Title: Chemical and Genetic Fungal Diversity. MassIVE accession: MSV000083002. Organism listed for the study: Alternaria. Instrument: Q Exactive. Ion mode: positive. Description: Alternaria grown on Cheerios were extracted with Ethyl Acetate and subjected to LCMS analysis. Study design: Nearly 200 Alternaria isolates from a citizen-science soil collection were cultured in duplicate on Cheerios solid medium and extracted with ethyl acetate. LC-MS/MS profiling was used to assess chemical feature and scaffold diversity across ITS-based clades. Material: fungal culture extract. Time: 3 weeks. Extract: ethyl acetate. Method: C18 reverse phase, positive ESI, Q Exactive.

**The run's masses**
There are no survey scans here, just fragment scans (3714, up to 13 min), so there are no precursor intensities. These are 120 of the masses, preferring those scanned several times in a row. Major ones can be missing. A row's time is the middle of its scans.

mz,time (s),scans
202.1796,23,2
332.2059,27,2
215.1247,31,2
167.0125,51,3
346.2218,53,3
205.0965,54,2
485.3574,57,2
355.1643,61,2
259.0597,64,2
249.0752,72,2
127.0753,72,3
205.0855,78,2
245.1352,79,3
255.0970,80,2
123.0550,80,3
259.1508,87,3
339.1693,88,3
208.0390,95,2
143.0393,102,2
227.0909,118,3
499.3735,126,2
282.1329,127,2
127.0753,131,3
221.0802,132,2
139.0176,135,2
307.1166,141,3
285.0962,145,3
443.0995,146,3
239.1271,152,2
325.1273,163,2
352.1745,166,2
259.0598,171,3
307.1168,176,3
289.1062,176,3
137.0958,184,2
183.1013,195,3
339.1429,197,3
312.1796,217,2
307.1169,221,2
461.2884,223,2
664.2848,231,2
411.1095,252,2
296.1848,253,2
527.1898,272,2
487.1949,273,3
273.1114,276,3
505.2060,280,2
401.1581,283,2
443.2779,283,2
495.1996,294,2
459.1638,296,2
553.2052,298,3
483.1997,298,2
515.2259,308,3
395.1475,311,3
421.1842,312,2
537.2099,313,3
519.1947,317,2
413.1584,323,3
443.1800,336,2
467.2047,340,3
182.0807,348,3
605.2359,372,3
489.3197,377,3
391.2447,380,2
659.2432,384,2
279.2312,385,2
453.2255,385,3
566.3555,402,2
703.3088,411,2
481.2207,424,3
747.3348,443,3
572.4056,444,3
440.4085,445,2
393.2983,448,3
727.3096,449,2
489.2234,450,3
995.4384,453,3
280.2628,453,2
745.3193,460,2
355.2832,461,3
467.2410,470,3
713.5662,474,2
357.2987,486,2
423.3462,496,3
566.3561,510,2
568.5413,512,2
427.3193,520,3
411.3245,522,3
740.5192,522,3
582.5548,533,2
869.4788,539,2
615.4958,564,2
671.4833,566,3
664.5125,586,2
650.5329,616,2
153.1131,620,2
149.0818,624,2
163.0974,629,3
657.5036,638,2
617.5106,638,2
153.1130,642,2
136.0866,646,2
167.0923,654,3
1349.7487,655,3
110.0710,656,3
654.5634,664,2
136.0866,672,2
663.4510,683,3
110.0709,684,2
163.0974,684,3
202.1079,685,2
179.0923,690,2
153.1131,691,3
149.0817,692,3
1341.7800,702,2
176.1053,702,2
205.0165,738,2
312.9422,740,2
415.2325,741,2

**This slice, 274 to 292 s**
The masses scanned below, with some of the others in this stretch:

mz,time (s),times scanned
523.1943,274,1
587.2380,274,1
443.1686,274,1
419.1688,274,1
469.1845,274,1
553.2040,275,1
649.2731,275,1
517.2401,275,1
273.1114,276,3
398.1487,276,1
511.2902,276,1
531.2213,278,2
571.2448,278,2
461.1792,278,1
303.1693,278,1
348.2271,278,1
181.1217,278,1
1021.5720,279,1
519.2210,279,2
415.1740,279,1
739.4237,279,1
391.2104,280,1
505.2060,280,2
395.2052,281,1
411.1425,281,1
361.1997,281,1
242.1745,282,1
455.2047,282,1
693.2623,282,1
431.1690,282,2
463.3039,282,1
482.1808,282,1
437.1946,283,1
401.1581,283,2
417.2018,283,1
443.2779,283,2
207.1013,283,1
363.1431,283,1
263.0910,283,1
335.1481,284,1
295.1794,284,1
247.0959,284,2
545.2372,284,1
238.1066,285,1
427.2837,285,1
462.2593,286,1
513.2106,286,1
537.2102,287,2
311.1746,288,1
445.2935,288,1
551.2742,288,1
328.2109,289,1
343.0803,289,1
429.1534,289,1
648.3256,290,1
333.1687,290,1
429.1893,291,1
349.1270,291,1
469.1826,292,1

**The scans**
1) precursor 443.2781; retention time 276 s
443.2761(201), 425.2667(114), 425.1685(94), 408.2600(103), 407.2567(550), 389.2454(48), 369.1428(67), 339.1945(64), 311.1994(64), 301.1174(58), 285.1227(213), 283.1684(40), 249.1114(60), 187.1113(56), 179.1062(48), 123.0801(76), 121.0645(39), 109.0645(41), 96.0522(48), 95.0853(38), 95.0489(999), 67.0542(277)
Ion formula C27H39O5+; adduct and structure open. Likely class: Steroids and steroid derivatives.
Peaks:
443.2761 = C27H39O5+ precursor
425.2667 = C27H37O4+
407.2567 = C27H35O3+
389.2454 = C27H33O2+
339.1945 = C22H27O3+
311.1994 = C21H27O2+
249.1114 = C14H17O4+
187.1113 = C13H15O+
179.1062 = C11H15O2+
123.0801 = C8H11O+
109.0645 = C7H9O+
95.0489 = C6H7O+
67.0542 = C5H7+

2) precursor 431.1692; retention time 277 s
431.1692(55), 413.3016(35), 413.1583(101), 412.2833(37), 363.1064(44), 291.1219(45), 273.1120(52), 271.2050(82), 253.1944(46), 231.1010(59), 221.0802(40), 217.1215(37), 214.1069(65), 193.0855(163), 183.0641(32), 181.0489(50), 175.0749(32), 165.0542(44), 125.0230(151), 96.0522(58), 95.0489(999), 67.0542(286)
Ion formula C23H27O8+; adduct and structure open.
Peaks:
431.1692 = C23H27O8+ precursor
413.1583 = C23H25O7+
363.1064 = C18H19O8+
291.1219 = C16H19O5+
273.1120 = C16H17O4+
253.1944 = C19H25+
231.1010 = C14H15O3+
193.0855 = C11H13O3+
181.0489 = C9H9O4+
165.0542 = C9H9O3+
125.0230 = C6H5O3+
95.0489 = C6H7O+
67.0542 = C5H7+

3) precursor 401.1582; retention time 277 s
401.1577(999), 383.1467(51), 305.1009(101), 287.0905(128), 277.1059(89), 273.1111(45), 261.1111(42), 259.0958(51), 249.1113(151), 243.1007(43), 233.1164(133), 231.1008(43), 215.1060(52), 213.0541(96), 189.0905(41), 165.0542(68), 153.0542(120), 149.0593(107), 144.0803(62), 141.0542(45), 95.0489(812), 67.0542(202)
Ion formula C22H25O7+; adduct and structure open.
Peaks:
401.1577 = C22H25O7+ precursor
383.1467 = C22H23O6+
305.1009 = C16H17O6+
287.0905 = C16H15O5+
277.1059 = C15H17O5+
273.1111 = C16H17O4+
261.1111 = C15H17O4+
259.0958 = C15H15O4+
249.1113 = C14H17O4+
243.1007 = C15H15O3+
233.1164 = C14H17O3+
231.1008 = C14H15O3+
215.1060 = C14H15O2+
213.0541 = C13H9O3+
189.0905 = C12H13O2+
165.0542 = C9H9O3+
153.0542 = C8H9O3+
149.0593 = C9H9O2+
141.0542 = C7H9O3+
95.0489 = C6H7O+
67.0542 = C5H7+

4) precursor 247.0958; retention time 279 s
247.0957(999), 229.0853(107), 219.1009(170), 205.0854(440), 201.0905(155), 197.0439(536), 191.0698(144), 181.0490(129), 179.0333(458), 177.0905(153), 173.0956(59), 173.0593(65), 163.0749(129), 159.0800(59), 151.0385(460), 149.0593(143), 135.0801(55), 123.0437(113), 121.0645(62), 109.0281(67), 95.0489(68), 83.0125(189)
Ion formula C14H15O4+; adduct and structure open. A better scan would help confirm this.
Peaks:
247.0957 = C14H15O4+ precursor
229.0853 = C14H13O3+
219.1009 = C13H15O3+
205.0854 = C12H13O3+
201.0905 = C13H13O2+
191.0698 = C11H11O3+
181.0490 = C9H9O4+
179.0333 = C9H7O4+
177.0905 = C11H13O2+
173.0956 = C12H13O+
173.0593 = C11H9O2+
163.0749 = C10H11O2+
159.0800 = C11H11O+
151.0385 = C8H7O3+
149.0593 = C9H9O2+
135.0801 = C9H11O+
123.0437 = C7H7O2+
121.0645 = C8H9O+
109.0281 = C6H5O2+
95.0489 = C6H7O+
83.0125 = C4H3O2+
Ranked candidates:
COc1cc(-c2c(C)cccc2O)oc(=O)c1C as [M+H]+ (in silico), p=12%
Infectopyrone, COc1cc(C(C)=CC(C)=CC(=O)O)oc(=O)c1C as [M+H-H2O]+, p=7%
not listed, p=81%

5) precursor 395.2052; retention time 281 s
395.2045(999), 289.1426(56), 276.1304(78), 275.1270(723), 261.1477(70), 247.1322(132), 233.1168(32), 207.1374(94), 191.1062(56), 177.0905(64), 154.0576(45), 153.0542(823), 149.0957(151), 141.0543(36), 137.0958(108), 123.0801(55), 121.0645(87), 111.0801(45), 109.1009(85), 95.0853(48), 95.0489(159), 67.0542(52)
C21H31O7+; most likely C21H30O7 as [M+H]+. No structure assigned.
Peaks:
395.2045 = C21H31O7+ precursor
289.1426 = C17H21O4+
275.1270 = C16H19O4+
261.1477 = C16H21O3+
247.1322 = C15H19O3+
207.1374 = C13H19O2+
191.1062 = C12H15O2+
177.0905 = C11H13O2+
153.0542 = C8H9O3+
149.0957 = C10H13O+
141.0543 = C7H9O3+
137.0958 = C9H13O+
123.0801 = C8H11O+
121.0645 = C8H9O+
111.0801 = C7H11O+
109.1009 = C8H13+
95.0853 = C7H11+
95.0489 = C6H7O+
67.0542 = C5H7+
Ranked candidates for C21H30O7 [M+H]+:
Emerone C, Cc1oc(=O)c2c(c1C)OC1(C)C(C2)C(C)C(C)(O)OC1C(O)C(=O)C(C)C, p=38%
not listed, p=62%

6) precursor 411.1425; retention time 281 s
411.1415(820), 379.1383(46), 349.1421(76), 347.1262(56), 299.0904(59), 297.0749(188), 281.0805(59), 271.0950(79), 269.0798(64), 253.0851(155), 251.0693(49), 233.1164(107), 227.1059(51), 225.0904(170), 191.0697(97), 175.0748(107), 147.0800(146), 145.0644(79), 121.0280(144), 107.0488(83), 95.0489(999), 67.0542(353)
Ion formula C23H23O7+; adduct and structure open.
Peaks:
411.1415 = C23H23O7+ precursor
349.1421 = C22H21O4+
347.1262 = C22H19O4+
299.0904 = C17H15O5+
297.0749 = C17H13O5+
281.0805 = C17H13O4+
271.0950 = C16H15O4+
269.0798 = C16H13O4+
253.0851 = C16H13O3+
251.0693 = C16H11O3+
233.1164 = C14H17O3+
227.1059 = C15H15O2+
225.0904 = C15H13O2+
191.0697 = C11H11O3+
175.0748 = C11H11O2+
147.0800 = C10H11O+
145.0644 = C10H9O+
121.0280 = C7H5O2+
107.0488 = C7H7O+
95.0489 = C6H7O+
67.0542 = C5H7+

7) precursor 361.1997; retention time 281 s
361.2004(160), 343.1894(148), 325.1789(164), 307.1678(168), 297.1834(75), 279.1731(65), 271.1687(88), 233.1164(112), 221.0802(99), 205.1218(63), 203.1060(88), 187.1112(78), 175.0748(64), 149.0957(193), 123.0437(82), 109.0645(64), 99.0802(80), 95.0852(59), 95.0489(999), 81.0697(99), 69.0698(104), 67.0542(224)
Ion formula C21H29O5+; adduct and structure open.
Peaks:
361.2004 = C21H29O5+ precursor
343.1894 = C21H27O4+
325.1789 = C21H25O3+
307.1678 = C21H23O2+
297.1834 = C20H25O2+
279.1731 = C20H23O+
271.1687 = C18H23O2+
233.1164 = C14H17O3+
221.0802 = C12H13O4+
205.1218 = C13H17O2+
203.1060 = C13H15O2+
187.1112 = C13H15O+
175.0748 = C11H11O2+
149.0957 = C10H13O+
123.0437 = C7H7O2+
109.0645 = C7H9O+
99.0802 = C6H11O+
95.0852 = C7H11+
95.0489 = C6H7O+
81.0697 = C6H9+
69.0698 = C5H9+
67.0542 = C5H7+

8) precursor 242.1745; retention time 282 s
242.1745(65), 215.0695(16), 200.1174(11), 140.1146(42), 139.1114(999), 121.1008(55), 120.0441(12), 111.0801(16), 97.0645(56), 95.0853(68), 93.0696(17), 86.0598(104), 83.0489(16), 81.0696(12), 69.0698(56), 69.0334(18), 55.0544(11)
Ion formula C13H24NO3+; adduct and structure open.
Peaks:
242.1745 = C13H24NO3+ precursor
139.1114 = C9H15O+
121.1008 = C9H13+
97.0645 = C6H9O+
95.0853 = C7H11+
86.0598 = C4H8NO+
69.0698 = C5H9+

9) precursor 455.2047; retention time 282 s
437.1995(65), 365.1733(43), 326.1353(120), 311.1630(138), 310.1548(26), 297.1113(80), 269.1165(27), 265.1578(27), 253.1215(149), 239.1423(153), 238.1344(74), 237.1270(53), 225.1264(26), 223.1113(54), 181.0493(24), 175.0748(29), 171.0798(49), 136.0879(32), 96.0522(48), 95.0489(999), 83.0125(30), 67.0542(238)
Tentative composition C26H31O7+.
Peaks:
365.1733 = C23H25O4+
326.1353 = C16H22O7+•
311.1630 = C20H23O3+
297.1113 = C18H17O4+
253.1215 = C17H17O2+
239.1423 = C17H19O+
237.1270 = C17H17O+
223.1113 = C16H15O+
171.0798 = C12H11O+
95.0489 = C6H7O+
67.0542 = C5H7+

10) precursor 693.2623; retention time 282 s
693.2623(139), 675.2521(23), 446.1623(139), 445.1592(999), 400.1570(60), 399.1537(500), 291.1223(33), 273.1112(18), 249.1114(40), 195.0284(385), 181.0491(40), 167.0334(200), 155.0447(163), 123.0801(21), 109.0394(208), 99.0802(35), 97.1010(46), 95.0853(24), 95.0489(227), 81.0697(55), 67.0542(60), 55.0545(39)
Low-mass fragments fit 155.0447 C6H7N2O3+, 109.0394 C5H5N2O+, 95.0489 C6H7O+, 81.0697 C6H9+, 67.0542 C5H7+. Candidate ion formulas, none certain: C36H41N2O12+ 0.18.

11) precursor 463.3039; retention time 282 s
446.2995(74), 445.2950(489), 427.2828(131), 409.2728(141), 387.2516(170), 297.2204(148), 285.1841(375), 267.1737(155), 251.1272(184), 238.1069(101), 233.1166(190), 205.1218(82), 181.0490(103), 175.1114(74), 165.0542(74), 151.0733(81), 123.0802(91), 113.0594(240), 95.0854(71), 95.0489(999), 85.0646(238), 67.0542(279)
Ion formula C27H43O6+; adduct and structure open. Likely class: Steroids and steroid derivatives.
Peaks:
445.2950 = C27H41O5+
427.2828 = C27H39O4+
409.2728 = C27H37O3+
387.2516 = C24H35O4+
297.2204 = C21H29O+
285.1841 = C19H25O2+
251.1272 = C14H19O4+
233.1166 = C14H17O3+
205.1218 = C13H17O2+
181.0490 = C9H9O4+
175.1114 = C12H15O+
165.0542 = C9H9O3+
123.0802 = C8H11O+
113.0594 = C6H9O2+
95.0854 = C7H11+
95.0489 = C6H7O+
85.0646 = C5H9O+
67.0542 = C5H7+

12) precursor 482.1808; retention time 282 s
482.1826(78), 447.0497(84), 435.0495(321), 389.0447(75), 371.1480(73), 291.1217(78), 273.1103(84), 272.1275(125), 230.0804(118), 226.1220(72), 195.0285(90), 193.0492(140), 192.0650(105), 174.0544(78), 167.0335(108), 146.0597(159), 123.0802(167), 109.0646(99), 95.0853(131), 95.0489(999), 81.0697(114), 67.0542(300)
Low-mass fragments fit 123.0802 C8H11O+, 109.0646 C7H9O+, 95.0853 C7H11+, 95.0489 C6H7O+, 81.0697 C6H9+, 67.0542 C5H7+.

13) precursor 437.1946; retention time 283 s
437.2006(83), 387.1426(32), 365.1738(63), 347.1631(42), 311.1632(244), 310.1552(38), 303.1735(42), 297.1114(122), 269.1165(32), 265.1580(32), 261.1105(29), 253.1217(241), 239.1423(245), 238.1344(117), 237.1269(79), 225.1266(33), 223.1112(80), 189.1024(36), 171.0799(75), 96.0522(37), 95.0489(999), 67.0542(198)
Level 4: C26H29O6+.
Peaks:
365.1738 = C23H25O4+
347.1631 = C23H23O3+
311.1632 = C20H23O3+
303.1735 = C22H23O+
297.1114 = C18H17O4+
253.1217 = C17H17O2+
239.1423 = C17H19O+
238.1344 = C17H18O+•
237.1269 = C17H17O+
223.1112 = C16H15O+
171.0799 = C12H11O+
95.0489 = C6H7O+
67.0542 = C5H7+

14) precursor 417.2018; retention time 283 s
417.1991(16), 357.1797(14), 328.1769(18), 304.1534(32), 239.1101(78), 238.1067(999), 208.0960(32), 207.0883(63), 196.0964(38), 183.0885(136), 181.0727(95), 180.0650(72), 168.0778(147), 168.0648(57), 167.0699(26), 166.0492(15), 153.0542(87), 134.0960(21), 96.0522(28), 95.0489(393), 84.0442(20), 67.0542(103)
C22H29N2O6+; most likely C22H28N2O6 as [M+H]+. No structure assigned.
Peaks:
417.1991 = C22H29N2O6+ precursor
238.1067 = C12H16NO4+
183.0885 = C9H13NO3+•
180.0650 = C9H10NO3+
168.0778 = C9H12O3+•
168.0648 = C8H10NO3+
153.0542 = C8H9O3+
95.0489 = C6H7O+
67.0542 = C5H7+

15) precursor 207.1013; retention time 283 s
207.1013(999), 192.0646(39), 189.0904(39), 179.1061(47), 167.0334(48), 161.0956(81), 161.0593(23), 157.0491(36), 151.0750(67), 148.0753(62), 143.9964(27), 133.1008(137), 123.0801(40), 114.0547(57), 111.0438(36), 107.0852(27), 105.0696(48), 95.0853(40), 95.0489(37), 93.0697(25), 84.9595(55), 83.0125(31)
Losses from the precursor: H2O to 189.0904, CO to 179.1061, CH2O2 to 161.0956, C2H2O3 to 133.1008. Low-mass fragments fit 133.1008 C10H13+, 123.0801 C8H11O+, 111.0438 C6H7O2+, 107.0852 C8H11+, 105.0696 C8H9+, 95.0853 C7H11+, 95.0489 C6H7O+, 93.0697 C7H9+, 83.0125 C4H3O2+.

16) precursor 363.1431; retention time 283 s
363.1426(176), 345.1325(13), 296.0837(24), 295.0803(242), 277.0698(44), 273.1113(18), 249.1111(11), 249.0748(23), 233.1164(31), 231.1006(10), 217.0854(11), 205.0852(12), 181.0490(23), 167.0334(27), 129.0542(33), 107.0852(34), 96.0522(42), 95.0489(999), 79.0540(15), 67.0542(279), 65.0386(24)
Ion formula C19H23O7+; adduct and structure open.
Peaks:
363.1426 = C19H23O7+ precursor
295.0803 = C14H15O7+
277.0698 = C14H13O6+
95.0489 = C6H7O+
67.0542 = C5H7+

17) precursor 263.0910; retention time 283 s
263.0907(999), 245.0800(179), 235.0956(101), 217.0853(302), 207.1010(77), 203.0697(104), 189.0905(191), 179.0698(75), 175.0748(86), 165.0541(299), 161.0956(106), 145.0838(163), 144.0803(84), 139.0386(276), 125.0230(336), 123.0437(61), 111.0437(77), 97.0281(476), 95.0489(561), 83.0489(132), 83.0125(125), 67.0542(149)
Ion formula C14H15O5+; adduct and structure open.
Peaks:
263.0907 = C14H15O5+ precursor
245.0800 = C14H13O4+
235.0956 = C13H15O4+
217.0853 = C13H13O3+
207.1010 = C12H15O3+
203.0697 = C12H11O3+
189.0905 = C12H13O2+
179.0698 = C10H11O3+
175.0748 = C11H11O2+
165.0541 = C9H9O3+
161.0956 = C11H13O+
139.0386 = C7H7O3+
125.0230 = C6H5O3+
123.0437 = C7H7O2+
111.0437 = C6H7O2+
97.0281 = C5H5O2+
95.0489 = C6H7O+
83.0489 = C5H7O+
83.0125 = C4H3O2+
67.0542 = C5H7+

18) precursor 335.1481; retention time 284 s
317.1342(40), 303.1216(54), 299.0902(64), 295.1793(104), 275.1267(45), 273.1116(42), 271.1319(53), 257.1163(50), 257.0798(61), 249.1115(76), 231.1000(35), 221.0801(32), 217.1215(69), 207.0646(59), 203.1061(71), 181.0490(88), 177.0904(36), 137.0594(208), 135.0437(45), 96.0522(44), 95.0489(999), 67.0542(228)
Ion formula C18H23O6+; adduct and structure open.
Peaks:
303.1216 = C17H19O5+
275.1267 = C16H19O4+
273.1116 = C16H17O4+
271.1319 = C17H19O3+
257.1163 = C16H17O3+
257.0798 = C15H13O4+
249.1115 = C14H17O4+
217.1215 = C14H17O2+
207.0646 = C11H11O4+
203.1061 = C13H15O2+
181.0490 = C9H9O4+
137.0594 = C8H9O2+
135.0437 = C8H7O2+
95.0489 = C6H7O+
67.0542 = C5H7+

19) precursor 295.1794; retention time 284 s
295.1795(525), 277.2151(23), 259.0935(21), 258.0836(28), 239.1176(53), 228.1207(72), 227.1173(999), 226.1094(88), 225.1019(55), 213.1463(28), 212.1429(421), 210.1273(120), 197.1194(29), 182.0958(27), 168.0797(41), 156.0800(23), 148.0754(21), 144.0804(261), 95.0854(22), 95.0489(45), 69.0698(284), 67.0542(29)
C19H23N2O+; most likely C19H22N2O as [M+H]+. No structure assigned.
Peaks:
295.1795 = C19H23N2O+ precursor
239.1176 = C15H15N2O+
227.1173 = C14H15N2O+
225.1019 = C14H13N2O+
212.1429 = C15H18N+
210.1273 = C15H16N+
168.0797 = C12H10N+
144.0804 = C10H10N+
95.0489 = C6H7O+
69.0698 = C5H9+

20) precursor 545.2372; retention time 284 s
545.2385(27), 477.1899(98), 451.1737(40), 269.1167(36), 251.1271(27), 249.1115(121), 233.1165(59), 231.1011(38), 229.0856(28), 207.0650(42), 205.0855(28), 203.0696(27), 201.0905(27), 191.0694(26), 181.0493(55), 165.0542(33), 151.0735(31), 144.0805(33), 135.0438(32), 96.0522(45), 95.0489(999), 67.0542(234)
Tentative composition C29H37O10+.
Peaks:
545.2385 = C29H37O10+ precursor
477.1899 = C28H29O7+
249.1115 = C14H17O4+
233.1165 = C14H17O3+
207.0650 = C11H11O4+
181.0493 = C9H9O4+
95.0489 = C6H7O+
67.0542 = C5H7+

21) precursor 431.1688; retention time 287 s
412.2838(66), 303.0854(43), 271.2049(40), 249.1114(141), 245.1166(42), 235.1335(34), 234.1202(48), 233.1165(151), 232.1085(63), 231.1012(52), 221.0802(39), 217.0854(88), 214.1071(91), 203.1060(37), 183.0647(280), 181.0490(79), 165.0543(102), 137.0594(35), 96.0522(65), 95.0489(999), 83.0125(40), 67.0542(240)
Ion formula C23H27O8+; adduct and structure open.
Peaks:
303.0854 = C16H15O6+
249.1114 = C14H17O4+
245.1166 = C15H17O3+
233.1165 = C14H17O3+
231.1012 = C14H15O3+
217.0854 = C13H13O3+
183.0647 = C9H11O4+
181.0490 = C9H9O4+
165.0543 = C9H9O3+
95.0489 = C6H7O+
83.0125 = C4H3O2+
67.0542 = C5H7+

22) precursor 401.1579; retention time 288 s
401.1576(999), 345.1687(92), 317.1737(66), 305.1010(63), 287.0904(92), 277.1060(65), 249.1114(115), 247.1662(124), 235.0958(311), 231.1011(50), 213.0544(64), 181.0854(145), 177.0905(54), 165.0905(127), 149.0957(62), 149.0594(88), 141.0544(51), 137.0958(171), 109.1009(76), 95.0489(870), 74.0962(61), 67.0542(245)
Ion formula C22H25O7+; adduct and structure open.
Peaks:
401.1576 = C22H25O7+ precursor
345.1687 = C20H25O5+
317.1737 = C19H25O4+
305.1010 = C16H17O6+
287.0904 = C16H15O5+
277.1060 = C15H17O5+
249.1114 = C14H17O4+
235.0958 = C13H15O4+
231.1011 = C14H15O3+
213.0544 = C13H9O3+
181.0854 = C10H13O3+
177.0905 = C11H13O2+
165.0905 = C10H13O2+
149.0957 = C10H13O+
149.0594 = C9H9O2+
141.0544 = C7H9O3+
137.0958 = C9H13O+
109.1009 = C8H13+
95.0489 = C6H7O+
67.0542 = C5H7+

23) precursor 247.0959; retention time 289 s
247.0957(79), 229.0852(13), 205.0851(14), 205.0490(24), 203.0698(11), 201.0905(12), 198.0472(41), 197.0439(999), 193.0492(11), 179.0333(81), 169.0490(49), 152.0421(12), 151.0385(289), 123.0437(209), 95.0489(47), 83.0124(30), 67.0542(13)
Ion formula C14H15O4+; adduct and structure open. Much of the strong signal is not assigned to this ion.

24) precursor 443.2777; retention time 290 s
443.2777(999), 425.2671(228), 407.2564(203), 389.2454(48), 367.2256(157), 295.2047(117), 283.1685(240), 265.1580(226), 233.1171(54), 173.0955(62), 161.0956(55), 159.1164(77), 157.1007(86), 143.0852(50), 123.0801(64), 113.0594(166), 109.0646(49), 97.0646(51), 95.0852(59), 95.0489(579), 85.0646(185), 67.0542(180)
Ion formula C27H39O5+; adduct and structure open.
Peaks:
443.2777 = C27H39O5+ precursor
425.2671 = C27H37O4+
407.2564 = C27H35O3+
389.2454 = C27H33O2+
367.2256 = C24H31O3+
295.2047 = C21H27O+
283.1685 = C19H23O2+
265.1580 = C19H21O+
233.1171 = C14H17O3+
173.0955 = C12H13O+
161.0956 = C11H13O+
159.1164 = C12H15+
157.1007 = C12H13+
143.0852 = C11H11+
123.0801 = C8H11O+
113.0594 = C6H9O2+
109.0646 = C7H9O+
97.0646 = C6H9O+
95.0852 = C7H11+
95.0489 = C6H7O+
85.0646 = C5H9O+
67.0542 = C5H7+

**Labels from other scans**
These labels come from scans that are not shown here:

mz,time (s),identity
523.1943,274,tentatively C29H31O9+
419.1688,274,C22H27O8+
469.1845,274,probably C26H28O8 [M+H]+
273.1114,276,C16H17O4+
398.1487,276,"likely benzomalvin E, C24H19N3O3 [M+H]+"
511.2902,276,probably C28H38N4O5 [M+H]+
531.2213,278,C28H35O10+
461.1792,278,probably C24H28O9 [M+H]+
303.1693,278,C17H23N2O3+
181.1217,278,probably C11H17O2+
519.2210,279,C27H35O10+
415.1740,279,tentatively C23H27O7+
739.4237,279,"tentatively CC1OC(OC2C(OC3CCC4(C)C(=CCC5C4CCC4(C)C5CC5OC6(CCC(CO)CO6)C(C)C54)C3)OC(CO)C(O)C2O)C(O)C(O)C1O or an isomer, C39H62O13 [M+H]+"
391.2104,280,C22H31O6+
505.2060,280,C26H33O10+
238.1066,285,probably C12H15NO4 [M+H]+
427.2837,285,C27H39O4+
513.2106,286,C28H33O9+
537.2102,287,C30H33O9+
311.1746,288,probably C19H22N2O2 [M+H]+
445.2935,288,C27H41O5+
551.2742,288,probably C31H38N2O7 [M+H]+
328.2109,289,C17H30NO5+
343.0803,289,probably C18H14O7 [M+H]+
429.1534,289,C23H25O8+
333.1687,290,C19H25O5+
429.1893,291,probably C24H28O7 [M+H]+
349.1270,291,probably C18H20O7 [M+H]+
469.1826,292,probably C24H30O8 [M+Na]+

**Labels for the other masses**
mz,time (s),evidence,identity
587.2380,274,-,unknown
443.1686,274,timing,probably [M+H-H2O]+ of the molecule that gives 461.1792 (C24H28O9)
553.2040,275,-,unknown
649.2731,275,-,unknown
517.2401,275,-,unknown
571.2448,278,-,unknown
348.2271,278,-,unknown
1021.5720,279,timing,probably [2M+H]+ of the molecule that gives 511.2902 (C28H38N4O5)
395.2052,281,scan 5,probably C21H30O7 [M+H]+
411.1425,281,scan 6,C23H23O7+
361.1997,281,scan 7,C21H29O5+
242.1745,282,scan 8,C13H24NO3+
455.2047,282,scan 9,tentatively C26H31O7+
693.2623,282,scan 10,unknown
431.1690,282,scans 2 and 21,C23H27O8+
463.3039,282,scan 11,C27H43O6+
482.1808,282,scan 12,unknown
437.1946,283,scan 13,C26H29O6+
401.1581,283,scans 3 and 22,C22H25O7+
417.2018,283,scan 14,probably C22H28N2O6 [M+H]+
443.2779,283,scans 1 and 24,C27H39O5+
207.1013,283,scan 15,unknown
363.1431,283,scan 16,C19H23O7+
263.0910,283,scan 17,C14H15O5+
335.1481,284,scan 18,C18H23O6+
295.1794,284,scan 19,probably C19H22N2O [M+H]+
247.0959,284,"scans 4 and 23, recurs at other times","probably C14H15O4+ (perhaps background, or a peak's tail)"
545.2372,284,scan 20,tentatively C29H37O10+
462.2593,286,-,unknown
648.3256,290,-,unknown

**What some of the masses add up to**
- At 276 s, 2 masses probably come from one molecule, C28H38N4O5: 511.2902 [M+H]+ and 1021.5720 [2M+H]+.
- At 278 s, 2 masses probably come from one molecule, C24H28O9: 461.1792 [M+H]+ and 443.1686 [M+H-H2O]+.